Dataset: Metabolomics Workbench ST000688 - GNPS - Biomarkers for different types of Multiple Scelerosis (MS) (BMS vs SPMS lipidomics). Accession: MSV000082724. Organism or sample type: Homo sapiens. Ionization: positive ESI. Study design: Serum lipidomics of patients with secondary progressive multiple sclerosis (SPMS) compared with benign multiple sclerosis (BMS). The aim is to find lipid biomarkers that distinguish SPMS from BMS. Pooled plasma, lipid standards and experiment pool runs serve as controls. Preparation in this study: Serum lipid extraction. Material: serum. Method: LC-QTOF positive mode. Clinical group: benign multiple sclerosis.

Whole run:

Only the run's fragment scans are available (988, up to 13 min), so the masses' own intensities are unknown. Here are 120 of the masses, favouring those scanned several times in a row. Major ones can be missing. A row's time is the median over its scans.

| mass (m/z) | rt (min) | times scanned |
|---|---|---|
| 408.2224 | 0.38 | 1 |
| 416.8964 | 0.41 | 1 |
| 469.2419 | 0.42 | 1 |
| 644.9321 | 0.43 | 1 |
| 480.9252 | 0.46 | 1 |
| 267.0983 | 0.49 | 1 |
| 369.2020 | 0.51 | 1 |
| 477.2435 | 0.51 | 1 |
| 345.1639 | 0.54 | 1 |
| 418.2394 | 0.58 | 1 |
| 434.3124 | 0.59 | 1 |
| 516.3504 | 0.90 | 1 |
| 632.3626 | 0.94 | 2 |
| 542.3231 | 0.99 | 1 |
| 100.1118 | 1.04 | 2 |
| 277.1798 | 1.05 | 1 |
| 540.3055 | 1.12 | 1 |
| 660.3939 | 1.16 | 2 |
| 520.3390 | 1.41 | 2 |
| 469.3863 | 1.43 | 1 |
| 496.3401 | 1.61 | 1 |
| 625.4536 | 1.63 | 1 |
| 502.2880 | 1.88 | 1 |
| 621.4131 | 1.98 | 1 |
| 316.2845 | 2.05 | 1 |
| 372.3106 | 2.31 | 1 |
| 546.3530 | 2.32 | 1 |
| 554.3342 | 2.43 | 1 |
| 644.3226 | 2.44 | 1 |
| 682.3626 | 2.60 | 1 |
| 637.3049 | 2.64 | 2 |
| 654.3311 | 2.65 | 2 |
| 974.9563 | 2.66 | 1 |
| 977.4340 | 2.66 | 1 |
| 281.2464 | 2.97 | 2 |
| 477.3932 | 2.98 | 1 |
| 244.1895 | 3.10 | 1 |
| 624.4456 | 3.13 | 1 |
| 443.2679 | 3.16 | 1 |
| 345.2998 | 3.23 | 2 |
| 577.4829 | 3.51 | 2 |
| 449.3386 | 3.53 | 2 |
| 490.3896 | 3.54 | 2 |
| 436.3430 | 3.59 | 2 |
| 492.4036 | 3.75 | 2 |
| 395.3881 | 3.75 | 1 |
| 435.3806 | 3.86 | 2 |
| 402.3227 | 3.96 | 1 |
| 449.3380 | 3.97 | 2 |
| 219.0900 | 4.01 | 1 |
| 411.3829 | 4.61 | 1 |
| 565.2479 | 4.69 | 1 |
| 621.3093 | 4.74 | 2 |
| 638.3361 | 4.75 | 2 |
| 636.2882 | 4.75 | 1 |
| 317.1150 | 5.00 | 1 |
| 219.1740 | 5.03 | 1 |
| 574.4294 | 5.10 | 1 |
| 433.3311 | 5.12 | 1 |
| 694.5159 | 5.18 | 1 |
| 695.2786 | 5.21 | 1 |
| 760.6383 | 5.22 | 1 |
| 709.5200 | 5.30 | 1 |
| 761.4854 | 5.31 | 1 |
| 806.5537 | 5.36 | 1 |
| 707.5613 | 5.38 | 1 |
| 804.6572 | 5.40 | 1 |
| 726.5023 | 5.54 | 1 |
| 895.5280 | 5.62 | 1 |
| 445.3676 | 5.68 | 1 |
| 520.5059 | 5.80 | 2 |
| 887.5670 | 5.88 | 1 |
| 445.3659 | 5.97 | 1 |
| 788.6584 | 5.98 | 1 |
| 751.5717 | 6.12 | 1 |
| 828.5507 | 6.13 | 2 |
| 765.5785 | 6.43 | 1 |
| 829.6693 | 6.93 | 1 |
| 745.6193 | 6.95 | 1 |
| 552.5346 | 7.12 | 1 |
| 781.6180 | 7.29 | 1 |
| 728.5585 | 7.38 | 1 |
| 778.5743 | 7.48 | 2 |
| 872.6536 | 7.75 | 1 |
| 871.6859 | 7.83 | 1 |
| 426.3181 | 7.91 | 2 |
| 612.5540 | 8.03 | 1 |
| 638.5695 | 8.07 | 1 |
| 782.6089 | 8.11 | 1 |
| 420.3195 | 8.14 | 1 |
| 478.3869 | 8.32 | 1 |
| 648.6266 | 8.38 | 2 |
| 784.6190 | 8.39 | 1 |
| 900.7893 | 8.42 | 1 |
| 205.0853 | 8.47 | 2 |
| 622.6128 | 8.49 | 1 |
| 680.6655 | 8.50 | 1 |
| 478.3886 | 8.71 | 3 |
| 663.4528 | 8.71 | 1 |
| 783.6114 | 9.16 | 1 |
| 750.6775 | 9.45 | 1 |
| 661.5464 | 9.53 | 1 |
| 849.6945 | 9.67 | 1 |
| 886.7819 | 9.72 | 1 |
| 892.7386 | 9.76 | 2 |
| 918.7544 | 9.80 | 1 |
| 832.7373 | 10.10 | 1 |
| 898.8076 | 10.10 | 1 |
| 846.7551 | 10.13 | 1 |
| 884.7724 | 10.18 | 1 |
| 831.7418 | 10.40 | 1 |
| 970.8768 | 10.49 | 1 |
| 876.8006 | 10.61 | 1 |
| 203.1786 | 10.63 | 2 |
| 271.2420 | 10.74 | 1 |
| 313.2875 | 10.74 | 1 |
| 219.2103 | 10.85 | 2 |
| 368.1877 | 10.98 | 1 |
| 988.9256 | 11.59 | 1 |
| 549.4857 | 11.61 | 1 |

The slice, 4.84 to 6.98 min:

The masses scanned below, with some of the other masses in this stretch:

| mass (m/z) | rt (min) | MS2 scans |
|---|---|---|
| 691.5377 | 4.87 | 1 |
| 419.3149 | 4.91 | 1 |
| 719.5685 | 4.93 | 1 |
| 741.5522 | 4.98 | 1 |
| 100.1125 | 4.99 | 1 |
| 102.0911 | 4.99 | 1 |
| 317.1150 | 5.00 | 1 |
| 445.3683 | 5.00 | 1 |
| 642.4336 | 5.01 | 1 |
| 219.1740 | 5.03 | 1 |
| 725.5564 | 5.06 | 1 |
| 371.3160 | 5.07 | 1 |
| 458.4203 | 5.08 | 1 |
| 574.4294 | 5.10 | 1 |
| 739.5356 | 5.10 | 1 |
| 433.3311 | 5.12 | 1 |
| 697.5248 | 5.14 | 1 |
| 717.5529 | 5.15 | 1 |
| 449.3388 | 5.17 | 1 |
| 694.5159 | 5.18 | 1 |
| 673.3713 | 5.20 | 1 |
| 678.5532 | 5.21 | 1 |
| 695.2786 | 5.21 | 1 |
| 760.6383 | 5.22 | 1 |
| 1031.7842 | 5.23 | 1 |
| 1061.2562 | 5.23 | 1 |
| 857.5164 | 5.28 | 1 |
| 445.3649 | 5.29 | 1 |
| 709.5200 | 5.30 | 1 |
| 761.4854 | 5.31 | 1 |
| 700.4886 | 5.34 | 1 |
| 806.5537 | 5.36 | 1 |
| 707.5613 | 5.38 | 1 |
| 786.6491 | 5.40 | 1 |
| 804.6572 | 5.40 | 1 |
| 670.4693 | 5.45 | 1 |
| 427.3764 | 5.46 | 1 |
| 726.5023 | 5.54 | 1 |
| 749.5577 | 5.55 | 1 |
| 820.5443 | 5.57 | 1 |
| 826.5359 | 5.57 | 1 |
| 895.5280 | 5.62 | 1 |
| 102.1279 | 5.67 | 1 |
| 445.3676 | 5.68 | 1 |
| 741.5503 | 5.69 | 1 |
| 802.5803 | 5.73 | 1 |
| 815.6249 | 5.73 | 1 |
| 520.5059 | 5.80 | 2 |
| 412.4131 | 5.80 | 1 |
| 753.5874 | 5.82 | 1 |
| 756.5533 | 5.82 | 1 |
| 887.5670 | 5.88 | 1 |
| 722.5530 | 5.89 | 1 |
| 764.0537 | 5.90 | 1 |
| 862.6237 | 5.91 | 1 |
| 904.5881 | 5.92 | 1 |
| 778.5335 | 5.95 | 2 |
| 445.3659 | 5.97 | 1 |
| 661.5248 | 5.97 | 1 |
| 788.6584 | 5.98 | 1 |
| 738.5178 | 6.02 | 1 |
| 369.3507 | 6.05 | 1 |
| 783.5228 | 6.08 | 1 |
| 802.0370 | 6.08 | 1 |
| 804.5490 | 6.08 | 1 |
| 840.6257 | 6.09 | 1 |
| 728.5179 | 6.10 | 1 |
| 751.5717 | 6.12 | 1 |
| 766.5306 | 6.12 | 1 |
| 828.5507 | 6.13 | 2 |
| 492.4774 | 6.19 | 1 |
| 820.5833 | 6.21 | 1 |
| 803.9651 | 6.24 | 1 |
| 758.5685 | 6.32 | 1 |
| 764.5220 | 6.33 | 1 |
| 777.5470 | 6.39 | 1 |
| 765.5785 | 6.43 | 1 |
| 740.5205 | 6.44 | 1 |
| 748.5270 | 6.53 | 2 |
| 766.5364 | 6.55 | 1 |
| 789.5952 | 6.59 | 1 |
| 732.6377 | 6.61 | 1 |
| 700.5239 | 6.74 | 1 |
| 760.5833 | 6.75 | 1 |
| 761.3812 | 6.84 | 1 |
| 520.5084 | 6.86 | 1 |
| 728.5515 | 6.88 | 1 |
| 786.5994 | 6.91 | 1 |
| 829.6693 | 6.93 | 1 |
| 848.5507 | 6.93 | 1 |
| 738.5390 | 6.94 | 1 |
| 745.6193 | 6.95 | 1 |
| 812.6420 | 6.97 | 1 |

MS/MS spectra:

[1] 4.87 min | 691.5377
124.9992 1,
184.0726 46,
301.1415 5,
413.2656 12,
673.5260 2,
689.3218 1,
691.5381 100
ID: Likely the lipid SM 32:1;O3 (C37H75N2O7P, [M+H]+). This scan alone may not settle the call.
Peaks:
m/z 184.0726 C5H15NO4P+
m/z 413.2656 C19H42O7P+
m/z 691.5381 precursor

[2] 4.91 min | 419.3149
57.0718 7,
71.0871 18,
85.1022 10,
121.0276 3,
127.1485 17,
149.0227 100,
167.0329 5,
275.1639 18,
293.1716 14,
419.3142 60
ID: Likely Diisononyl phthalate, CC(C)CCCCCCOC(=O)c1ccccc1C(=O)OCCCCCCC(C)C or a close isomer (C26H42O4, [M+H]+).
Peaks:
m/z 127.1485 C9H19+
m/z 149.0227 C8H5O3+
m/z 167.0329 C8H7O4+
m/z 275.1639 C17H23O3+
m/z 419.3142 precursor

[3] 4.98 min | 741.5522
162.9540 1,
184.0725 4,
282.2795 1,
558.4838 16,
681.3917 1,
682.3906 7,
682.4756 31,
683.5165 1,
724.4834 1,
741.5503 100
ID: Likely formula C39H79N2O7P ([M+Na]+, ion C39H79N2NaO7P+).
Peaks:
m/z 682.4756 C36H70NNaO7P+ (C3H9N lost)
m/z 741.5503 precursor

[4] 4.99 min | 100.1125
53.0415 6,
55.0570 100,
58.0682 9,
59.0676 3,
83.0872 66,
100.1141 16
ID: Ion formula C6H14N+; adduct and structure open. Some main peaks are unassigned, so the spectrum may be mixed.

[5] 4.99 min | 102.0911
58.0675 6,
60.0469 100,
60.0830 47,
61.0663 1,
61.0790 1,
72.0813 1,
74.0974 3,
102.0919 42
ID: Tentative composition C5H12NO+.

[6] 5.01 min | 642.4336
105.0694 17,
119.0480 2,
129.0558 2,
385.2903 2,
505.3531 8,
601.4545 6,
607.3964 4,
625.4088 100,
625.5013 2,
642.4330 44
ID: Tentative composition C38H60NO7+.
Chance of each structure for C38H56O7 [M+NH4]+:
CCCCCCCCCCCCCCCC(=O)OCC(O)C1OC(c2ccc(C)cc2)OC2COC(c3ccc(C)cc3)OC21 (in silico): 0.10
none of these: 0.90
Peaks:
m/z 105.0694 C8H9+
m/z 505.3531 C30H49O6+
m/z 607.3964 C38H55O6+ (H2O + NH3 lost)
m/z 625.4088 C38H57O7+ (NH3 lost)
m/z 642.4330 precursor

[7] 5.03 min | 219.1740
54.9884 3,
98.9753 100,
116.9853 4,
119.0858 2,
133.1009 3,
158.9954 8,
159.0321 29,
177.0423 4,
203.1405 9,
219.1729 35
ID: Tentative composition C15H23O+. This spectrum alone may not be enough to confirm it. Some main peaks are unassigned, so the spectrum may be mixed.

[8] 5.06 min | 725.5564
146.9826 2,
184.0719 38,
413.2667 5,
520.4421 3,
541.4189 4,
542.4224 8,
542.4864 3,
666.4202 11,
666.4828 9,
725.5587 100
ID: Ion formula C41H78N2O6P+; adduct and structure open.

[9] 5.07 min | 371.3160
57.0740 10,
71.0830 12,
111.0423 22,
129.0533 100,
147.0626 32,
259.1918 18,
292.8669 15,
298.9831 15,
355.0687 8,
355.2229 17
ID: Ion formula C22H43O4+; adduct and structure open. This scan alone may not settle the call.

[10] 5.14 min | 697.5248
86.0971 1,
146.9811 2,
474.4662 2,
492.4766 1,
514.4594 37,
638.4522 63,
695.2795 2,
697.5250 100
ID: Lipid SM 32:1;O2 (C37H75N2O6P, [M+Na]+); chains and positions are not fixed.
Peaks:
m/z 638.4522 C34H66NNaO6P+ (C3H9N lost)
m/z 697.5250 precursor

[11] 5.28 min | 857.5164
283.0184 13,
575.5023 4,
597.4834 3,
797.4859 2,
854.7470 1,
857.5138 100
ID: Likely formula C43H79O13P ([M+Na]+, ion C43H79NaO13P+).
Peaks:
m/z 283.0184 C6H13NaO9P+
m/z 857.5138 precursor

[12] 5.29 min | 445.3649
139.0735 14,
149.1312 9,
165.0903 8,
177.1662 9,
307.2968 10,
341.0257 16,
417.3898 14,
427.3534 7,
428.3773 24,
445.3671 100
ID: Tentative composition C29H49O3+. This scan alone may not settle the call.

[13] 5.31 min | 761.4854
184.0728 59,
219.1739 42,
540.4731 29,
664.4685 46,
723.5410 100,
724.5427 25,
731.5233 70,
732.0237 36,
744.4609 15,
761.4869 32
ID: Precursor loses NH3 to 744.4609.

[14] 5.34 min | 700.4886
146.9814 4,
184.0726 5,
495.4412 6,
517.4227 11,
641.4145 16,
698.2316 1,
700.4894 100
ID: Tentatively the lipid PC 28:0 (C36H72NO8P, [M+Na]+).
Peaks:
m/z 146.9814 C2H5NaO4P+
m/z 495.4412 C31H59O4+
m/z 641.4145 C33H63NaO8P+ (C3H9N lost)
m/z 700.4894 precursor

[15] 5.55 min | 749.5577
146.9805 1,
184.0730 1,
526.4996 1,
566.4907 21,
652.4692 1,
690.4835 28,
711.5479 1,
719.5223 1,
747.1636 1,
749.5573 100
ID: Likely formula C41H79N2O6P ([M+Na]+, ion C41H79N2NaO6P+).
Peaks:
m/z 690.4835 C38H70NNaO6P+ (C3H9N lost)
m/z 749.5573 precursor

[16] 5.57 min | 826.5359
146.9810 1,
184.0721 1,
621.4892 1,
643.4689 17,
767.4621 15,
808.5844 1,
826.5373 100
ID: Likely formula C46H78NO8P ([M+Na]+, ion C46H78NNaO8P+). Likely class: Glycerophospholipids.
Peaks:
m/z 146.9810 C2H5NaO4P+
m/z 767.4621 C43H69NaO8P+ (C3H9N lost)
m/z 826.5373 precursor

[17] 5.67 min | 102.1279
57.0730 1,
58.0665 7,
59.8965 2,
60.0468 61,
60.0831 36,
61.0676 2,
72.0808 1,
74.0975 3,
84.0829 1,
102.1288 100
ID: Tentative composition C6H16N+.

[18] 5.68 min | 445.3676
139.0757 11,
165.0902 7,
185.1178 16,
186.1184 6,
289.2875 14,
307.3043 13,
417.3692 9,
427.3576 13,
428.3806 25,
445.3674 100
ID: Tentative composition C29H49O3+. This scan alone may not settle the call.

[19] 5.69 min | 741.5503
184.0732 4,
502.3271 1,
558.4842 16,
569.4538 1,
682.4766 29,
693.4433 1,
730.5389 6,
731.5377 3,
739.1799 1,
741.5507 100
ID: Likely formula C39H79N2O7P ([M+Na]+, ion C39H79N2NaO7P+).
Peaks:
m/z 682.4766 C36H70NNaO7P+ (C3H9N lost)
m/z 741.5507 precursor

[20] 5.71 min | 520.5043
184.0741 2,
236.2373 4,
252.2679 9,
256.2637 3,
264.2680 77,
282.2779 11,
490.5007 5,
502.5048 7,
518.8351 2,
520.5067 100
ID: Tentatively the lipid Cer 34:1;O2 (C34H67NO3, [M+H-H2O]+).
Peaks:
m/z 236.2373 C16H30N+
m/z 252.2679 C17H34N+
m/z 264.2680 C18H34N+
m/z 282.2779 C18H36NO+
m/z 520.5067 precursor

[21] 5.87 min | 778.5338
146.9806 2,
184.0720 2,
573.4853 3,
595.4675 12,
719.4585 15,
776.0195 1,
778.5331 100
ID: Tentative composition C42H78NNaO8P+. Likely class: Glycerophospholipids.
Peaks:
m/z 146.9806 C2H5NaO4P+
m/z 719.4585 C39H69NaO8P+ (C3H9N lost)
m/z 778.5331 precursor

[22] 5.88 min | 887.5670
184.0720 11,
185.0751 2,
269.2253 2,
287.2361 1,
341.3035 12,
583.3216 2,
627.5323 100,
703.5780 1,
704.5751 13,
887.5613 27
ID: Tentatively the lipid PI 38:4 (C47H83O13P, [M+H]+).
Peaks:
m/z 341.3035 C21H41O3+
m/z 627.5323 C41H71O4+
m/z 887.5613 precursor

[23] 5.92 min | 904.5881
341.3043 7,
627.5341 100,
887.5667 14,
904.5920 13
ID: Elutes with scan 22, and together they fit one molecule, C47H83O13P, as [M+H]+ there and [M+NH4]+ here. The ion is then C47H87NO13P+.
Peaks:
m/z 341.3043 C21H41O3+
m/z 627.5341 C41H71O4+
m/z 887.5667 C47H84O13P+ (NH3 lost)
m/z 904.5920 precursor

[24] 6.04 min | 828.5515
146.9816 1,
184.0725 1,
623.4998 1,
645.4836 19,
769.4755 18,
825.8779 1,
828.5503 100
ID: Likely formula C46H80NO8P ([M+Na]+, ion C46H80NNaO8P+).
Peaks:
m/z 146.9816 C2H5NaO4P+
m/z 769.4755 C43H71NaO8P+ (C3H9N lost)
m/z 828.5503 precursor

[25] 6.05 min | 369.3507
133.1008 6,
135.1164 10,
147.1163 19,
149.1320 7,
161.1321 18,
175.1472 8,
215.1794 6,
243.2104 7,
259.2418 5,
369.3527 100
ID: Ion formula C27H45+; adduct and structure open.
Peaks:
m/z 133.1008 C10H13+
m/z 135.1164 C10H15+
m/z 147.1163 C11H15+
m/z 149.1320 C11H17+
m/z 161.1321 C12H17+
m/z 175.1472 C13H19+
m/z 215.1794 C16H23+
m/z 243.2104 C18H27+
m/z 259.2418 C19H31+
m/z 369.3527 precursor

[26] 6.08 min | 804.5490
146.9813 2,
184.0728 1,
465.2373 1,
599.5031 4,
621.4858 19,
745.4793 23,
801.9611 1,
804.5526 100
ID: Likely formula C44H80NO8P ([M+Na]+, ion C44H80NNaO8P+). Likely class: Glycerophospholipids.
Peaks:
m/z 146.9813 C2H5NaO4P+
m/z 745.4793 C41H71NaO8P+ (C3H9N lost)
m/z 804.5526 precursor

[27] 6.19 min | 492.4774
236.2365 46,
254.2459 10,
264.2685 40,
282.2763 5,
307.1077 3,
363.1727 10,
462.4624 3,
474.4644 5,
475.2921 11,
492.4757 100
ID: Lipid: Cer 32:1;O2 (C32H63NO3, [M+H-H2O]+). Sum composition; the individual chains are not resolved.
Peaks:
m/z 236.2365 C16H30N+
m/z 254.2459 C16H32NO+
m/z 264.2685 C18H34N+
m/z 474.4644 C32H60NO+ (H2O lost)
m/z 492.4757 precursor

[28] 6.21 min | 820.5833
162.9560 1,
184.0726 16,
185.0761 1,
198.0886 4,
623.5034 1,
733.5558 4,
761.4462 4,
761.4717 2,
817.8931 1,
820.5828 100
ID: Tentative composition C47H83NO8P+.
Peaks:
m/z 184.0726 C5H15NO4P+
m/z 198.0886 C6H17NO4P+
m/z 820.5828 precursor

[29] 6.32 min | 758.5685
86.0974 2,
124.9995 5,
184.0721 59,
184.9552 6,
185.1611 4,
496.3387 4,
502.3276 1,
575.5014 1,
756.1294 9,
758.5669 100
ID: Level 3: PC 34:2 | C42H80NO8P | [M+H]+.
Peaks:
m/z 124.9995 C2H6O4P+
m/z 184.0721 C5H15NO4P+
m/z 496.3387 C24H51NO7P+
m/z 758.5669 precursor

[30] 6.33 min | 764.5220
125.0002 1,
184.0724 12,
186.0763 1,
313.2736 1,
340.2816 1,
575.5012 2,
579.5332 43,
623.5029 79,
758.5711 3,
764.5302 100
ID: The ion is best explained as C43H75NO8P+.
Peaks:
m/z 184.0724 C5H15NO4P+
m/z 579.5332 C37H71O4+
m/z 623.5029 C41H67O4+
m/z 764.5302 precursor

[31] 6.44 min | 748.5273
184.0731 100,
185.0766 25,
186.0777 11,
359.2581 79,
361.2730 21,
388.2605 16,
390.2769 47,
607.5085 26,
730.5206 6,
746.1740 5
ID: Ion formula C43H75NO7P+; adduct and structure open.
Peaks:
m/z 184.0731 C5H15NO4P+
m/z 359.2581 C23H35O3+
m/z 361.2730 C23H37O3+
m/z 388.2605 C20H39NO4P+
m/z 607.5085 C41H67O3+

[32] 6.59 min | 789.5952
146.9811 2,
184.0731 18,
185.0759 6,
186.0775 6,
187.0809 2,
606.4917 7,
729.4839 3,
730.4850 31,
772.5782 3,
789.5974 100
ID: Tentative composition C47H83NO6P+. The selected precursor is its M+1 isotope peak.

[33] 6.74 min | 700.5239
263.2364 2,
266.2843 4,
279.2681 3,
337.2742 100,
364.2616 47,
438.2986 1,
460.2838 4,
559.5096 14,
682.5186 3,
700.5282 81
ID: Tentatively the lipid PE O-34:3 (C39H74NO7P, [M+H]+).
Peaks:
m/z 266.2843 C18H36N+
m/z 337.2742 C21H37O3+
m/z 559.5096 C37H67O3+
m/z 700.5282 precursor

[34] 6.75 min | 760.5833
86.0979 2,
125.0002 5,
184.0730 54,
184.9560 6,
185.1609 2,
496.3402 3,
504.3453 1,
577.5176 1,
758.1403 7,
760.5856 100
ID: [M+H]+ of PC 34:1, C42H82NO8P (rule-based lipid annotation).
Peaks:
m/z 125.0002 C2H6O4P+
m/z 184.0730 C5H15NO4P+
m/z 496.3402 C24H51NO7P+
m/z 760.5856 precursor

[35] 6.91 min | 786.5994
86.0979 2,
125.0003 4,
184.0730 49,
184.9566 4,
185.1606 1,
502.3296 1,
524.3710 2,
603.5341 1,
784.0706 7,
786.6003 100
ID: phosphatidylcholine; PC 36:2; C44H84NO8P; [M+H]+.
Peaks:
m/z 125.0003 C2H6O4P+
m/z 184.0730 C5H15NO4P+
m/z 786.6003 precursor

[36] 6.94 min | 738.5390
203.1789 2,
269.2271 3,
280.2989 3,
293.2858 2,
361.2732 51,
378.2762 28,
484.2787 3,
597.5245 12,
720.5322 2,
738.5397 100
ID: Likely formula C42H76NO7P ([M+H]+, ion C42H77NO7P+).
Peaks:
m/z 203.1789 C15H23+
m/z 269.2271 C20H29+
m/z 280.2989 C19H38N+
m/z 361.2732 C23H37O3+
m/z 378.2762 C19H41NO4P+
m/z 484.2787 C25H43NO6P+
m/z 597.5245 C40H69O3+
m/z 720.5322 C42H75NO6P+ (H2O lost)
m/z 738.5397 precursor

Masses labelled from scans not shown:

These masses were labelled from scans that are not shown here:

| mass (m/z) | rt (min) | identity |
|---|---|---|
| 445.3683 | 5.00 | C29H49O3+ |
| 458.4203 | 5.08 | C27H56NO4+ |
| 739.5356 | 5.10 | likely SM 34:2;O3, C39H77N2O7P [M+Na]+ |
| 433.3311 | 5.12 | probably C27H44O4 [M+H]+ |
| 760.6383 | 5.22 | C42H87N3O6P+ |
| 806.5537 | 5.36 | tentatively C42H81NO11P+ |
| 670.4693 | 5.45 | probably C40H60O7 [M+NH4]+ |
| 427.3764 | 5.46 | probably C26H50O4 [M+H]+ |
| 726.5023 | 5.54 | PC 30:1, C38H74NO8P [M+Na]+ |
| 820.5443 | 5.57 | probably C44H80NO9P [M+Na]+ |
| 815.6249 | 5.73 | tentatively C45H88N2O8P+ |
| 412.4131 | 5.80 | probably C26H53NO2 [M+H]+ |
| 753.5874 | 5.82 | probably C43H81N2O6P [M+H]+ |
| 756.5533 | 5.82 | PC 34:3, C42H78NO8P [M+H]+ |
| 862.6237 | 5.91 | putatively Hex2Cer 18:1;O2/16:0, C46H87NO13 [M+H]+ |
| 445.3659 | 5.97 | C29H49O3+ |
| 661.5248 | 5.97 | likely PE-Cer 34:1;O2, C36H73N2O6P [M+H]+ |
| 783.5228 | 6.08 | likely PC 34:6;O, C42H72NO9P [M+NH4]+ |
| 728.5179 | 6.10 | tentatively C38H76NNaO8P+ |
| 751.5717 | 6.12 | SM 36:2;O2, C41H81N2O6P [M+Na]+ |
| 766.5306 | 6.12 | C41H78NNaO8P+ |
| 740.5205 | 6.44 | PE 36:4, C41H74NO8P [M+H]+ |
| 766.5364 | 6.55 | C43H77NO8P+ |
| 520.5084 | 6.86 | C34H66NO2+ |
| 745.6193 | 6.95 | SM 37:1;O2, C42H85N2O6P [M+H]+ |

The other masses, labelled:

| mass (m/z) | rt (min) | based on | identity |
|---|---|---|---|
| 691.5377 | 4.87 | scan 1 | likely SM 32:1;O3, C37H75N2O7P [M+H]+ |
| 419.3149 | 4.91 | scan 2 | likely Diisononyl phthalate or an isomer, C26H42O4 [M+H]+, usually a lab contaminant |
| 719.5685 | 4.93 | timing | probably [M+H]+ of the molecule that gives 741.5522 (C39H79N2O7P) |
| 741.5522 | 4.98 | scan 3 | probably C39H79N2O7P [M+Na]+ |
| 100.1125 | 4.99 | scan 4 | probably C6H14N+ (the spectrum may be mixed) |
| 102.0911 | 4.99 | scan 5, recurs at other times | tentatively C5H12NO+ (perhaps background, or a peak's tail) |
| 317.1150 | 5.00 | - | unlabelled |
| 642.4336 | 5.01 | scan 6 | tentatively C38H60NO7+ |
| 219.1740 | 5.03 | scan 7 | tentatively C15H23O+ (the spectrum may be mixed) |
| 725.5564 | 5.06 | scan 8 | probably C41H78N2O6P+ |
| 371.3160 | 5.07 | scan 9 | probably C22H43O4+ |
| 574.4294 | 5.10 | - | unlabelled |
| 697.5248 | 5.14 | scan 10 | SM 32:1;O2, C37H75N2O6P [M+Na]+ |
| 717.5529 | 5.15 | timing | probably [M+H]+ of the molecule that gives 739.5356 (likely SM 34:2;O3) |
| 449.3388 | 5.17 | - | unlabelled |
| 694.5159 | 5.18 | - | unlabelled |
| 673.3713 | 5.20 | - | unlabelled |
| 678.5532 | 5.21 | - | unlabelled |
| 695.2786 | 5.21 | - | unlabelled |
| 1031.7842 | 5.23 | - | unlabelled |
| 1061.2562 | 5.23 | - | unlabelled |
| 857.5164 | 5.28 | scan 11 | probably C43H79O13P [M+Na]+ |
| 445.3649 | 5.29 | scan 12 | tentatively C29H49O3+ |
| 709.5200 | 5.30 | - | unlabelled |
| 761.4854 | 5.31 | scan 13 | unlabelled |
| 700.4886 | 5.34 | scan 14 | tentatively PC 28:0, C36H72NO8P [M+Na]+ |
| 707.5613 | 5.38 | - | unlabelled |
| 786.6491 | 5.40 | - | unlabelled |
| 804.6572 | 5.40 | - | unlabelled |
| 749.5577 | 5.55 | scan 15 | probably C41H79N2O6P [M+Na]+ |
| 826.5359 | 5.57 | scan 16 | probably C46H78NO8P [M+Na]+ |
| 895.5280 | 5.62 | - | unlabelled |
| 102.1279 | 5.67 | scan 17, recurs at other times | tentatively C6H16N+ (perhaps background, or a peak's tail) |
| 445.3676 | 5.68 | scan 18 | tentatively C29H49O3+ |
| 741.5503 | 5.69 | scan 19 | probably C39H79N2O7P [M+Na]+ |
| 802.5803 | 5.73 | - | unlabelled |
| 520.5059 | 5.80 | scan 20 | tentatively Cer 34:1;O2, C34H67NO3 [M+H-H2O]+ |
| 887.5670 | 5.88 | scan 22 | tentatively PI 38:4, C47H83O13P [M+H]+ |
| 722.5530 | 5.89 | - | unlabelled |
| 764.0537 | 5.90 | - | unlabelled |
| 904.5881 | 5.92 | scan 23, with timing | probably [M+NH4]+ of the molecule that gives 887.5670 (tentatively PI 38:4) |
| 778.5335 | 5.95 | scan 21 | tentatively C42H78NNaO8P+ |
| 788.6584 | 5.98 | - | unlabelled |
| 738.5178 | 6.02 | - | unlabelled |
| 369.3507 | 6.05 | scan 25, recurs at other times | C27H45+ (perhaps background, or a peak's tail) |
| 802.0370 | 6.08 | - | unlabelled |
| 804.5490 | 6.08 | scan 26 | probably C44H80NO8P [M+Na]+ |
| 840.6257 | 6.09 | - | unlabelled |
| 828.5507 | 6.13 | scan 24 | probably C46H80NO8P [M+Na]+ |
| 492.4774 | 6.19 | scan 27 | Cer 32:1;O2, C32H63NO3 [M+H-H2O]+ |
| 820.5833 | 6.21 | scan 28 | tentatively C47H83NO8P+ |
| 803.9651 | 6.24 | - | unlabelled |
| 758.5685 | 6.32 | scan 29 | PC 34:2, C42H80NO8P [M+H]+ |
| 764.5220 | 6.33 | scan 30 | C43H75NO8P+ |
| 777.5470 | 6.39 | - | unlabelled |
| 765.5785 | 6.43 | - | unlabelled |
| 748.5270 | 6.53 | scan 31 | C43H75NO7P+ |
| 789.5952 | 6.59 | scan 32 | perhaps an isotope peak of C47H83NO6P+ |
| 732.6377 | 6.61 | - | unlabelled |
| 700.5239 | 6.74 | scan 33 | tentatively PE O-34:3, C39H74NO7P [M+H]+ |
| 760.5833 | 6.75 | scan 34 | PC 34:1, C42H82NO8P [M+H]+ |
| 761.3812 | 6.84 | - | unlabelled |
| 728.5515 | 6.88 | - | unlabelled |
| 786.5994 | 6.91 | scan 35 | PC 36:2, C44H84NO8P [M+H]+ |
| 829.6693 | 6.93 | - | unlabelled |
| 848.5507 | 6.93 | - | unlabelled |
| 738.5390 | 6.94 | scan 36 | probably C42H76NO7P [M+H]+ |
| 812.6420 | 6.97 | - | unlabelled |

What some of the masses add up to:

- At 4.98 min, 2 masses probably come from one molecule, C39H79N2O7P: 741.5522 [M+Na]+ and 719.5685 [M+H]+.
- At 5.10 min, 2 masses probably come from one molecule, likely SM 34:2;O3 (C39H77N2O7P): 739.5356 [M+Na]+ and 717.5529 [M+H]+.
- At 5.88 min, 2 masses probably come from one molecule, tentatively PI 38:4 (C47H83O13P): 887.5670 [M+H]+ and 904.5881 [M+NH4]+.